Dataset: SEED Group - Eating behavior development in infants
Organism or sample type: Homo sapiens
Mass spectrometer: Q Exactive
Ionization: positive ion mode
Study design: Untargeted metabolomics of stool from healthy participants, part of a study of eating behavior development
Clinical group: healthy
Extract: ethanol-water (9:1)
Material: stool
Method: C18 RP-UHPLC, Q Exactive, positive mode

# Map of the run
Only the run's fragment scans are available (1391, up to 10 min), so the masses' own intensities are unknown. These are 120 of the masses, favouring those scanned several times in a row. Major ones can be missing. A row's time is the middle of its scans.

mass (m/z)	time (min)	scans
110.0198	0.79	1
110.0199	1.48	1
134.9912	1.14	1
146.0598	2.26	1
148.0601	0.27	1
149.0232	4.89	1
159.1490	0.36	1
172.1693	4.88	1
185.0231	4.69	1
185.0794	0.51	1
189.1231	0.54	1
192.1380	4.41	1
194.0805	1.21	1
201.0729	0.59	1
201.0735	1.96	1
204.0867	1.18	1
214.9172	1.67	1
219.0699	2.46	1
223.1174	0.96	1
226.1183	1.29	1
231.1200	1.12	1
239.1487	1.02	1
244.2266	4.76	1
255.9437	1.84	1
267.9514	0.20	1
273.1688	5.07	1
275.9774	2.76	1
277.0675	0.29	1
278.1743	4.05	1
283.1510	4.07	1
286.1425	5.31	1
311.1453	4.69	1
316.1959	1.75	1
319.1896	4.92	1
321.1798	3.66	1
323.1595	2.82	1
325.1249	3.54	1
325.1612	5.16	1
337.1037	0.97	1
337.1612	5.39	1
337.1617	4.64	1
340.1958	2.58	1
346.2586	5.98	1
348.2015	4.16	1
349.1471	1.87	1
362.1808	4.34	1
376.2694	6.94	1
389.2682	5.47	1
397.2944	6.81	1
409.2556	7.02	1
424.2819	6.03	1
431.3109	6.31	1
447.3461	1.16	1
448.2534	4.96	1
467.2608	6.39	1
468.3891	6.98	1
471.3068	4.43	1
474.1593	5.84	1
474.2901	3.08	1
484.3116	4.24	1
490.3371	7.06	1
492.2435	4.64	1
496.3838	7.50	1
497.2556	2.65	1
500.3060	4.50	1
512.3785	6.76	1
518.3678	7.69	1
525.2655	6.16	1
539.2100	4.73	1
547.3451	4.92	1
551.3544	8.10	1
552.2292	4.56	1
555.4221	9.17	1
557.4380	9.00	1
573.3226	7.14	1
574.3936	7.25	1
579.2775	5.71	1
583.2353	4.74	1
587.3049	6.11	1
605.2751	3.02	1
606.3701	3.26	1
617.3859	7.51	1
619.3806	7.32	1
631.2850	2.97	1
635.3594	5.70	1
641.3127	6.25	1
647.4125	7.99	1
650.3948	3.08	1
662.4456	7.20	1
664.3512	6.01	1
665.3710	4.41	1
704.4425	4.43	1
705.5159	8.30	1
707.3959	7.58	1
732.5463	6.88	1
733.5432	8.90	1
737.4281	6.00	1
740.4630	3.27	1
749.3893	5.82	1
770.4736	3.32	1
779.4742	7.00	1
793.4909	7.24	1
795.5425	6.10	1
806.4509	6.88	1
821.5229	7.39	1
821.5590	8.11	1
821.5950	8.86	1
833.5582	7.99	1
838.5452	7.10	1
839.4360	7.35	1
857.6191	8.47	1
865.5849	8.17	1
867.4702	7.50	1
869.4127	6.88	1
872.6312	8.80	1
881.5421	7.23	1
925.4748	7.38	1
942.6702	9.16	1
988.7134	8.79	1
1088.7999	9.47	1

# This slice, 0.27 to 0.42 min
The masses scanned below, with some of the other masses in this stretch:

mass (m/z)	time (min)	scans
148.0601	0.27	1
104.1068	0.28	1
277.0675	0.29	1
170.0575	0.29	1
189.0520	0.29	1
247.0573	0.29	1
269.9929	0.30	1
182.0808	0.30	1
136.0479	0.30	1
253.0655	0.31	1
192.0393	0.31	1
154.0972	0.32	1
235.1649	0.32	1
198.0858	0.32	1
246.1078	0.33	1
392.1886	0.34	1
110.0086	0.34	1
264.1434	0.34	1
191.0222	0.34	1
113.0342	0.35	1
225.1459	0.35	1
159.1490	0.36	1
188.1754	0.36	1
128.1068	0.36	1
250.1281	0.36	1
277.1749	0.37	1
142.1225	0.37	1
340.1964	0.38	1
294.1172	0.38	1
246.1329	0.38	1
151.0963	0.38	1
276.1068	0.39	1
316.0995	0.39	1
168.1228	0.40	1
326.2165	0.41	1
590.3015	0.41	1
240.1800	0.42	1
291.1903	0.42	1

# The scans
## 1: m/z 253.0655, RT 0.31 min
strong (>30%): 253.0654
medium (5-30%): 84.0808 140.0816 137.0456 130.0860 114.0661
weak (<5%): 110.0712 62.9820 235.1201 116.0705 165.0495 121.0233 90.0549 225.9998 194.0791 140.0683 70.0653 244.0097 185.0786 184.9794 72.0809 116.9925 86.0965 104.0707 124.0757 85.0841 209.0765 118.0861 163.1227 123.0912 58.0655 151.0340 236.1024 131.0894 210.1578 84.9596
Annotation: Precursor loses C5H8O4 to 121.0233. Low-mass fragments fit 124.0757 C7H10NO+, 123.0912 C7H11N2+, 90.0549 C3H8NO2+, 84.0808 C5H10N+, 72.0809 C4H10N+, 70.0653 C4H8N+, 58.0655 C3H8N+.

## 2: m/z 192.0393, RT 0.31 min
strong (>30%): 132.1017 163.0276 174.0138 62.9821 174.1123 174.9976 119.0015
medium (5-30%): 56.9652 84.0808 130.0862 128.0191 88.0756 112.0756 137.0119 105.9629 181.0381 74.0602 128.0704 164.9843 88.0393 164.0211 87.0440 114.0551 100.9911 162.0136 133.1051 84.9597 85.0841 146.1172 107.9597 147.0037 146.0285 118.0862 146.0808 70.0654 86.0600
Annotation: Low-mass fragments fit 114.0551 C5H8NO2+, 88.0393 C3H6NO2+, 87.0440 C4H7O2+.

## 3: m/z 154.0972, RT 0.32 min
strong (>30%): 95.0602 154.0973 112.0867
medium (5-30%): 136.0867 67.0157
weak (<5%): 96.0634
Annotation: Likely N-Acetylhistamine, CC(=O)NCCc1c[nH]cn1 (C7H11N3O, [M+H]+). Confidence 0.88.
Structure candidates for C7H11N3O [M+H]+, most likely first:
- N-Acetylhistamine, CC(=O)NCCc1c[nH]cn1 88%
- not listed 12%
Peaks:
- 95.0602: C5H7N2+ (C2H5NO lost)
- 112.0867: C5H10N3+ (C2H2O lost)
- 136.0867: C7H10N3+ (H2O lost)
- 154.0973: C7H12N3O+ precursor

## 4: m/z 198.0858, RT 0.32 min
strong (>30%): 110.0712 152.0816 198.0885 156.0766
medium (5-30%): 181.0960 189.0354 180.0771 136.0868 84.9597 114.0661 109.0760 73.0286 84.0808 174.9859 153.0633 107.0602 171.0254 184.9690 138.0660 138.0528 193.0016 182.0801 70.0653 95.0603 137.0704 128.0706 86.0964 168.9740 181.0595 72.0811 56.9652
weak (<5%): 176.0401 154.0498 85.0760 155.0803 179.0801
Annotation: [M+H]+ of C8H11N3O3; best candidate, uncertain: N-Acetylhistidine, CC(=O)NC(Cc1cnc[nH]1)C(=O)O. Confidence 0.53.
Structure candidates for C8H11N3O3 [M+H]+, most likely first:
- N-Acetylhistidine, CC(=O)NC(Cc1cnc[nH]1)C(=O)O 53%
- not listed 47%
Peaks:
- 70.0653: C4H8N+ (C4H4N2O3 lost)
- 72.0811: C4H10N+ (C4H2N2O3 lost)
- 73.0286: C3H5O2+ (C5H7N3O lost)
- 84.0808: C5H10N+ (C3H2N2O3 lost)
- 85.0760: C4H9N2+ (C4H3NO3 lost)
- 86.0964: C5H12N+ (C3N2O3 lost)
- 95.0603: C5H7N2+ (C3H5NO3 lost)
- 107.0602: C6H7N2+ (C2H5NO3 lost)
- 109.0760: C6H9N2+ (C2H3NO3 lost)
- 110.0712: C5H8N3+ (C3H4O3 lost)
- 114.0661: C4H8N3O+ (C4H4O2 lost)
- 128.0706: C6H10NO2+ (C2H2N2O lost)
- 136.0868: C7H10N3+ (CH2O3 lost)
- 137.0704: C7H9N2O+ (CH3NO2 lost)
- 138.0660: C6H8N3O+ (C2H4O2 lost)
- 152.0816: C7H10N3O+ (CH2O2 lost)
- 154.0498: C7H8NO3+ (CH4N2 lost)
- 156.0766: C6H10N3O2+ (C2H2O lost)
- 180.0771: C8H10N3O2+ (H2O lost)
- 198.0885: C8H12N3O3+ precursor

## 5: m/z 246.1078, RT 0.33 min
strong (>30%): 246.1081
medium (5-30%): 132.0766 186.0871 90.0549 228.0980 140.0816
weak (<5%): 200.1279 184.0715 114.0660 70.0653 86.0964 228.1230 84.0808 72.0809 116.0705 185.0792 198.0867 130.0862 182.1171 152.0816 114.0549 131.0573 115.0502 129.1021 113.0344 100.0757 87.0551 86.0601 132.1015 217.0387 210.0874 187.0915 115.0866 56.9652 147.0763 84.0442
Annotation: Composition C9H16N3O5+; not identified further. Confidence 0.97.
Peaks:
- 70.0653: C4H8N+ (C5H8N2O5 lost)
- 72.0809: C4H10N+ (C5H6N2O5 lost)
- 84.0808: C5H10N+ (C4H6N2O5 lost)
- 86.0964: C5H12N+ (C4H4N2O5 lost)
- 90.0549: C3H8NO2+ (C6H8N2O3 lost)
- 114.0549: C5H8NO2+ (C4H8N2O3 lost)
- 114.0660: C4H8N3O+ (C5H8O4 lost)
- 116.0705: C5H10NO2+ (C4H6N2O3 lost)
- 130.0862: C6H12NO2+ (C3H4N2O3 lost)
- 132.0766: C4H10N3O2+ (C5H6O3 lost)
- 140.0816: C6H10N3O+ (C3H6O4 lost)
- 152.0816: C7H10N3O+ (C2H6O4 lost)
- 184.0715: C7H10N3O3+ (C2H6O2 lost)
- 186.0871: C7H12N3O3+ (C2H4O2 lost)
- 198.0867: C8H12N3O3+ (CH4O2 lost)
- 228.0980: C9H14N3O4+ (H2O lost)
- 246.1081: C9H16N3O5+ precursor

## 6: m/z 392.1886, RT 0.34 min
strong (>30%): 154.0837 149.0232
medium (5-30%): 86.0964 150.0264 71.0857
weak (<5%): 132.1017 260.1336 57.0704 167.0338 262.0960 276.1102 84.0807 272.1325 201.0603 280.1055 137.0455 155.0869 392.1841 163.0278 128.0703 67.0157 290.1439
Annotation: Tentative composition C21H30NO4S+. The call may need more than this one scan. Much of the strong signal is not assigned to this ion.

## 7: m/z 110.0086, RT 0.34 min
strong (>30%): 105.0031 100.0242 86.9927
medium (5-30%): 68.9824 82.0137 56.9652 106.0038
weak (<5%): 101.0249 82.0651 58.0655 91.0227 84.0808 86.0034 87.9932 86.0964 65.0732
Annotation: Likely magnesium adduct ion: MgC3H4NO2+. Confidence 0.96.

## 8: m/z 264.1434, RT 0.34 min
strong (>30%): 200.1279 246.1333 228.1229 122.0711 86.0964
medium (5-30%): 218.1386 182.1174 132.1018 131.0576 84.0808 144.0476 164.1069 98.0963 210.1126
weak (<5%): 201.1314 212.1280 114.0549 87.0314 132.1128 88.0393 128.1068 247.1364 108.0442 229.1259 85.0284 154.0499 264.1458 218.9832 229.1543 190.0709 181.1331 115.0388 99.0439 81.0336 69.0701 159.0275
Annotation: Level 3: related to the [M+H]+ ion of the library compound, CC(C)(C)C(N)C(=O)OCC(=O)C(O)C(O)C(O)CO, with -CH2O (-30.0106 Da). Ion C11H22NO6+, neutral C11H21NO6. The formula is firmer than the structure.
Peaks:
- 69.0701: C5H9+ (C6H13NO6 lost)
- 84.0808: C5H10N+ (C6H12O6 lost)
- 85.0284: C4H5O2+ (C7H17NO4 lost)
- 86.0964: C5H12N+ (C6H10O6 lost)
- 98.0963: C6H12N+ (C5H10O6 lost)
- 128.1068: C7H14NO+ (C4H8O5 lost)
- 132.1018: C6H14NO2+ (C5H8O4 lost)
- 164.1069: C10H14NO+
- 182.1174: C10H16NO2+
- 200.1279: C10H18NO3+ (CH2O2 + H2O lost)
- 210.1126: C11H16NO3+ (3 H2O lost)
- 218.1386: C10H20NO4+ (CH2O2 lost)
- 228.1229: C11H18NO4+ (2 H2O lost)
- 246.1333: C11H20NO5+ (H2O lost)
- 264.1458: C11H22NO6+ precursor

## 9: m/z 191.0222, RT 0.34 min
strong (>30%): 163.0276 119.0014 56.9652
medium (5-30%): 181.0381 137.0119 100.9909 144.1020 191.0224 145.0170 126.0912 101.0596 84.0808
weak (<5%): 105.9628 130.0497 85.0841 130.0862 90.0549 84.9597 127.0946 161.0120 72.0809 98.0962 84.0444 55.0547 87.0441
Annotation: Likely calcium adduct ion: CaC5H11O5+. Confidence 0.94.

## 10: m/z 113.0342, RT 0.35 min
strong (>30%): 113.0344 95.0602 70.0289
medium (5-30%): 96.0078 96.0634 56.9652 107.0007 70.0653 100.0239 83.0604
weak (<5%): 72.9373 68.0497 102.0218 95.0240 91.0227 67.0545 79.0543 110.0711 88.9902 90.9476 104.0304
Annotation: Ion C4H5N2O2+, likely [M+H]+ of C4H4N2O2; structure open.

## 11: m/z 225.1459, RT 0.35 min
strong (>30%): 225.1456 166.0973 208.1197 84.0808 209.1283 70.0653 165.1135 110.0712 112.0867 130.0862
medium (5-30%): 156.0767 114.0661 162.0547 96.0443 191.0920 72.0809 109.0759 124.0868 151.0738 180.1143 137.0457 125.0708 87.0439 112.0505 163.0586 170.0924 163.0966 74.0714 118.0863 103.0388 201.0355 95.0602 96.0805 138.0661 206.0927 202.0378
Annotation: Tentative composition C9H17N6O+. Confidence 0.54.
Structure candidates for C9H16N6O [M+H]+, most likely first:
- CC1NC(=N)N2CCC(O)C23NC(=N)NC13 10%
- 12,12-Dideoxydecarbamoylsaxitoxin, N=C1NC2C(CO)NC(=N)N3CCCC23N1 5%
- not listed 85%
Peaks:
- 70.0653: C4H8N+ (C5H9N5O lost)
- 72.0809: C4H10N+ (C5H7N5O lost)
- 84.0808: C5H10N+ (C4H7N5O lost)
- 95.0602: C5H7N2+ (C4H10N4O lost)
- 96.0443: C5H6NO+ (C4H11N5 lost)
- 96.0805: C6H10N+ (C3H7N5O lost)
- 109.0759: C6H9N2+ (C3H8N4O lost)
- 110.0712: C5H8N3+ (C4H9N3O lost)
- 112.0505: C4H6N3O+ (C5H11N3 lost)
- 112.0867: C5H10N3+ (C4H7N3O lost)
- 114.0661: C4H8N3O+ (C5H9N3 lost)
- 124.0868: C6H10N3+ (C3H7N3O lost)
- 125.0708: C6H9N2O+ (C3H8N4 lost)
- 137.0457: C5H5N4O+ (C4H12N2 lost)
- 138.0661: C6H8N3O+ (C3H9N3 lost)
- 151.0738: C7H9N3O+•
- 163.0966: C8H11N4+ (CH6N2O lost)
- 165.1135: C8H13N4+ (CH4N2O lost)
- 166.0973: C8H12N3O+ (CH5N3 lost)
- 208.1197: C9H14N5O+ (NH3 lost)
- 225.1456: C9H17N6O+ precursor

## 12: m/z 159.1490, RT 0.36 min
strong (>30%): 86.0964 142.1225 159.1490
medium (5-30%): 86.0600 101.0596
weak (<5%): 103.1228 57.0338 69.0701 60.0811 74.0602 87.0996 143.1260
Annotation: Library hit: C3:0 Cadaverine; C8H18N2O; [M+H]+; CCC(=O)NCCCCCN.
Peaks:
- 57.0338: C3H5O+ (C5H14N2 lost)
- 60.0811: C3H10N+ (C5H9NO lost)
- 69.0701: C5H9+ (C3H10N2O lost)
- 74.0602: C3H8NO+ (C5H11N lost)
- 86.0600: C4H8NO+ (C4H11N lost)
- 86.0964: C5H12N+ (C3H7NO lost)
- 103.1228: C5H15N2+ (C3H4O lost)
- 142.1225: C8H16NO+ (NH3 lost)
- 159.1490: C8H19N2O+ precursor

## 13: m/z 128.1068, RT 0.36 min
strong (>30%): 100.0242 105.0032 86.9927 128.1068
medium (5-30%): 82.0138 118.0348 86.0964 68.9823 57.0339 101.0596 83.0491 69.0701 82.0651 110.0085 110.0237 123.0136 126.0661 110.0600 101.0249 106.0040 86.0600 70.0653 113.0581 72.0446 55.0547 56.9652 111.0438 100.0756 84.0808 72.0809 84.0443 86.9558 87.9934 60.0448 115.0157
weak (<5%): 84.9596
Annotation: Tentative composition C7H14NO+. Much of the strong signal is not assigned to this ion.

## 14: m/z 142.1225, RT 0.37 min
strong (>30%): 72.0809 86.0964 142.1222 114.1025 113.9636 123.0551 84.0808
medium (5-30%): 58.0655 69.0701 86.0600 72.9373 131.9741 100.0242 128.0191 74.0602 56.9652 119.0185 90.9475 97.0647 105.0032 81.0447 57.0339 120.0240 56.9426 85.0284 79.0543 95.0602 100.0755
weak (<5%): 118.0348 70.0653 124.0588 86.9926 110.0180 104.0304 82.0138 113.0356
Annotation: Elutes with scan 12, and the two masses fit one molecule, C8H18N2O, as [M+H]+ there and [M+H-NH3]+ here. So this ion is probably C8H16NO+.
Peaks:
- 57.0339: C3H5O+ (C5H11N lost)
- 58.0655: C3H8N+ (C5H8O lost)
- 69.0701: C5H9+ (C3H7NO lost)
- 70.0653: C4H8N+ (C4H8O lost)
- 72.0809: C4H10N+ (C4H6O lost)
- 74.0602: C3H8NO+ (C5H8 lost)
- 79.0543: C6H7+
- 84.0808: C5H10N+ (C3H6O lost)
- 86.0600: C4H8NO+ (C4H8 lost)
- 86.0964: C5H12N+ (C3H4O lost)
- 97.0647: C6H9O+ (C2H7N lost)
- 100.0755: C5H10NO+ (C3H6 lost)
- 142.1222: C8H16NO+ precursor

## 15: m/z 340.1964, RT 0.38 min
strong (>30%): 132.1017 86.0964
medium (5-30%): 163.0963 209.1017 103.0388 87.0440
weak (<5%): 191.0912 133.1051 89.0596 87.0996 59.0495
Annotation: Tentative composition C14H30NO8+. Confidence 0.66.
Peaks:
- 86.0964: C5H12N+
- 87.0440: C4H7O2+
- 103.0388: C4H7O3+
- 132.1017: C6H14NO2+
- 163.0963: C7H15O4+ (C7H15NO4 lost)
- 191.0912: C8H15O5+ (C6H15NO3 lost)
- 209.1017: C8H17O6+ (C6H13NO2 lost)

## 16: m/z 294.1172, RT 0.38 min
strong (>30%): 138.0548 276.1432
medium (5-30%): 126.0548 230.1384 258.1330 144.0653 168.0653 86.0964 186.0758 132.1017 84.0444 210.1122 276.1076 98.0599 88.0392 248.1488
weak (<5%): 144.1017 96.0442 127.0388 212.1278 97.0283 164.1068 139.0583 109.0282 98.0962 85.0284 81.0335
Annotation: [M+H]+ of C11H19NO8; best candidate, uncertain: N-Acetylmuramic Acid, CC(=O)NC1C(O)OC(CO)C(O)C1OC(C)C(=O)O. Confidence 0.61. Likely class: Organooxygen compounds.
Structure candidates for C11H19NO8 [M+H]+, most likely first:
- N-Acetylmuramic Acid, CC(=O)NC1C(O)OC(CO)C(O)C1OC(C)C(=O)O 68%
- not listed 32%
Peaks:
- 84.0444: C4H6NO+
- 86.0964: C5H12N+
- 88.0392: C3H6NO2+
- 96.0442: C5H6NO+ (C6H14O7 lost)
- 98.0599: C5H8NO+ (C6H12O7 lost)
- 126.0548: C6H8NO2+ (C5H12O6 lost)
- 127.0388: C6H7O3+ (C5H13NO5 lost)
- 132.1017: C6H14NO2+ (C5H6O6 lost)
- 138.0548: C7H8NO2+
- 144.0653: C6H10NO3+ (C5H10O5 lost)
- 144.1017: C7H14NO2+ (C4H6O6 lost)
- 168.0653: C8H10NO3+
- 186.0758: C8H12NO4+ (C3H8O4 lost)
- 276.1076: C11H18NO7+ (H2O lost)

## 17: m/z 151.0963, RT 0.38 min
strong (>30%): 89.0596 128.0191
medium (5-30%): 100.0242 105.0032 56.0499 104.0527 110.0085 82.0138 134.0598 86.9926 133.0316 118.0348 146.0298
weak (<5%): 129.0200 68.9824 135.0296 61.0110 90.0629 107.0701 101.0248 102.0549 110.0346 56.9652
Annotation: Likely Triethylene glycol, OCCOCCOCCO (C6H14O4, [M+H]+). Confidence 0.78. Likely class: Organooxygen compounds.
Structure candidates for C6H14O4 [M+H]+, most likely first:
- Triethylene glycol, OCCOCCOCCO 78%
- not listed 22%
Peaks:
- 89.0596: C4H9O2+ (C2H6O2 lost)

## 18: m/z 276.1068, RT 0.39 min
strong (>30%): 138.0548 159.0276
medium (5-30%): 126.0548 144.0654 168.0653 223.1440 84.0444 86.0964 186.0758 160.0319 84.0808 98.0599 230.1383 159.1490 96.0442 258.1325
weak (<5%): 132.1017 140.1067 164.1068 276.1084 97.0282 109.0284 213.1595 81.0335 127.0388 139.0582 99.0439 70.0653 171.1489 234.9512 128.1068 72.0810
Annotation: Elutes with scan 16, and the two masses fit one molecule, C11H19NO8, as [M+H]+ there and [M+H-H2O]+ here. Likely N-Acetylmuramic Acid, CC(=O)NC1C(O)OC(CO)C(O)C1OC(C)C(=O)O (C11H19NO8, [M+H-H2O]+). Confidence 0.71. Likely class: Organooxygen compounds.
Structure candidates, most likely first:
- N-Acetylmuramic Acid, CC(=O)NC1C(O)OC(CO)C(O)C1OC(C)C(=O)O as [M+H-H2O]+ 71%
- CC(O)=NC1C2OCC(O2)C(O)C1OC(C)C(=O)O as [M+H]+ 17%
- not listed 12%
Peaks:
- 84.0444: C4H6NO+ (C7H12O6 lost)
- 84.0808: C5H10N+ (C6H8O7 lost)
- 86.0964: C5H12N+ (C6H6O7 lost)
- 96.0442: C5H6NO+ (C6H12O6 lost)
- 98.0599: C5H8NO+ (C6H10O6 lost)
- 126.0548: C6H8NO2+ (C5H10O5 lost)
- 138.0548: C7H8NO2+ (C4H10O5 lost)
- 144.0654: C6H10NO3+ (C5H8O4 lost)
- 168.0653: C8H10NO3+ (C3H8O4 lost)
- 186.0758: C8H12NO4+ (C3H6O3 lost)
- 276.1084: C11H18NO7+ precursor

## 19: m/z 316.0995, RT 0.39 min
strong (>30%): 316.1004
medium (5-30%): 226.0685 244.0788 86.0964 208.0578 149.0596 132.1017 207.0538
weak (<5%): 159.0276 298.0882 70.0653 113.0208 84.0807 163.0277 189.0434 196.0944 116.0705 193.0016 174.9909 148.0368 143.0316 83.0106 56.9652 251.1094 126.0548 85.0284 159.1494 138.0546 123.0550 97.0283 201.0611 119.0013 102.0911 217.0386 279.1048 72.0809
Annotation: Comes out with scan 16, and together they fit one molecule, C11H19NO8, as [M+H]+ there and [M+Na]+ here. Likely N-Acetylmuramic Acid, CC(=O)NC1C(O)OC(CO)C(O)C1OC(C)C(=O)O (C11H19NO8, [M+Na]+). Confidence 0.79. Likely class: Organooxygen compounds.
Structure candidates for C11H19NO8 [M+Na]+, most likely first:
- N-Acetylmuramic Acid, CC(=O)NC1C(O)OC(CO)C(O)C1OC(C)C(=O)O 86%
- not listed 14%
Peaks:
- 70.0653: C4H8N+
- 72.0809: C4H10N+
- 83.0106: C2H4NaO2+
- 84.0807: C5H10N+
- 85.0284: C4H5O2+
- 86.0964: C5H12N+
- 97.0283: C5H5O2+
- 102.0911: C5H12NO+
- 113.0208: C3H6NaO3+
- 116.0705: C5H10NO2+
- 126.0548: C6H8NO2+ (C5H11NaO6 lost)
- 132.1017: C6H14NO2+ (C5H5NaO6 lost)
- 138.0546: C7H8NO2+
- 143.0316: C4H8NaO4+ (C7H11NO4 lost)
- 148.0368: C6H7NNaO2+ (C5H12O6 lost)
- 149.0596: C9H9O2+
- 196.0944: C8H15NNaO3+ (C3H4O5 lost)
- 201.0611: C5H13O8+ (C6H6NNa lost)
- 208.0578: C8H11NNaO4+ (C3H8O4 lost)
- 226.0685: C8H13NNaO5+ (C3H6O3 lost)
- 244.0788: C8H15NNaO6+ (C3H4O2 lost)
- 298.0882: C11H17NNaO7+ (H2O lost)
- 316.1004: C11H19NNaO8+ precursor

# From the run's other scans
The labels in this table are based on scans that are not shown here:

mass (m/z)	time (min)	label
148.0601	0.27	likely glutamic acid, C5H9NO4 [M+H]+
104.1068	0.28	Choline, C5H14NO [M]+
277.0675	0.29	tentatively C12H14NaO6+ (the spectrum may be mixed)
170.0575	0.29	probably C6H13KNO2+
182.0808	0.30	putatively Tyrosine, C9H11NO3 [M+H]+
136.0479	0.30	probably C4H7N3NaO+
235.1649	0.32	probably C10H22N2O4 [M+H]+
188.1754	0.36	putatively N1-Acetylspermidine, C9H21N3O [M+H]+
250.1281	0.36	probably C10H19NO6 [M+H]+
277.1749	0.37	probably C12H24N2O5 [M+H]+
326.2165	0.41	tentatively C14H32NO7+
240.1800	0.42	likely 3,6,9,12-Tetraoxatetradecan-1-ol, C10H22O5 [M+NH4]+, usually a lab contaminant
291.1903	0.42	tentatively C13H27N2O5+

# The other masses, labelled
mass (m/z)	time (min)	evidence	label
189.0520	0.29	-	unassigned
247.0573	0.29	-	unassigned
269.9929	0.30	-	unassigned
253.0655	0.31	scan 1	unassigned
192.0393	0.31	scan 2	unassigned
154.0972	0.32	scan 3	likely N-Acetylhistamine, C7H11N3O [M+H]+
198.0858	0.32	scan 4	tentatively N-Acetylhistidine, C8H11N3O3 [M+H]+
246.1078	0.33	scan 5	C9H16N3O5+
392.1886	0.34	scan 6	tentatively C21H30NO4S+ (the spectrum may be mixed)
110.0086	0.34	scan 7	probably a magnesium adduct ion
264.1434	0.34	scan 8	probably C11H21NO6 [M+H]+
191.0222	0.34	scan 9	probably a calcium adduct ion
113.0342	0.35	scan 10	probably C4H4N2O2 [M+H]+
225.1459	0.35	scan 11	tentatively C9H17N6O+
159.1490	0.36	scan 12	putatively C3:0 Cadaverine, C8H18N2O [M+H]+
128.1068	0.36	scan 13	tentatively C7H14NO+ (the spectrum may be mixed)
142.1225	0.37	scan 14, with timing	probably [M+H-NH3]+ of the molecule that gives 159.1490 (putatively C3:0 Cadaverine)
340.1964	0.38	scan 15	tentatively C14H30NO8+
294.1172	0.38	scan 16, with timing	probably [M+H]+ of the molecule that gives 316.0995 (likely N-Acetylmuramic Acid)
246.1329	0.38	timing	probably [M+H-H2O]+ of the molecule that gives 264.1434 (C11H21NO6)
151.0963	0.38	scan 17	likely Triethylene glycol, C6H14O4 [M+H]+, usually a lab contaminant
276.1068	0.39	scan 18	likely N-Acetylmuramic Acid, C11H19NO8 [M+H-H2O]+
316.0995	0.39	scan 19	likely N-Acetylmuramic Acid, C11H19NO8 [M+Na]+
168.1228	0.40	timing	probably [M+NH4]+ of the molecule that gives 151.0963 (likely Triethylene glycol), usually a lab contaminant
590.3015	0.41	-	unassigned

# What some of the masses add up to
- At 0.34 min, 2 masses probably come from one molecule, C11H21NO6: 264.1434 [M+H]+ and 246.1329 [M+H-H2O]+.
- At 0.36 min, 2 masses probably come from one molecule, putatively C3:0 Cadaverine (C8H18N2O): 159.1490 [M+H]+ and 142.1225 [M+H-NH3]+.
- At 0.38 min, 2 masses probably come from one molecule, likely Triethylene glycol (C6H14O4), usually a lab contaminant: 151.0963 [M+H]+ and 168.1228 [M+NH4]+.
- At 0.39 min, 2 masses probably come from one molecule, likely N-Acetylmuramic Acid (C11H19NO8): 316.0995 [M+Na]+ and 294.1172 [M+H]+.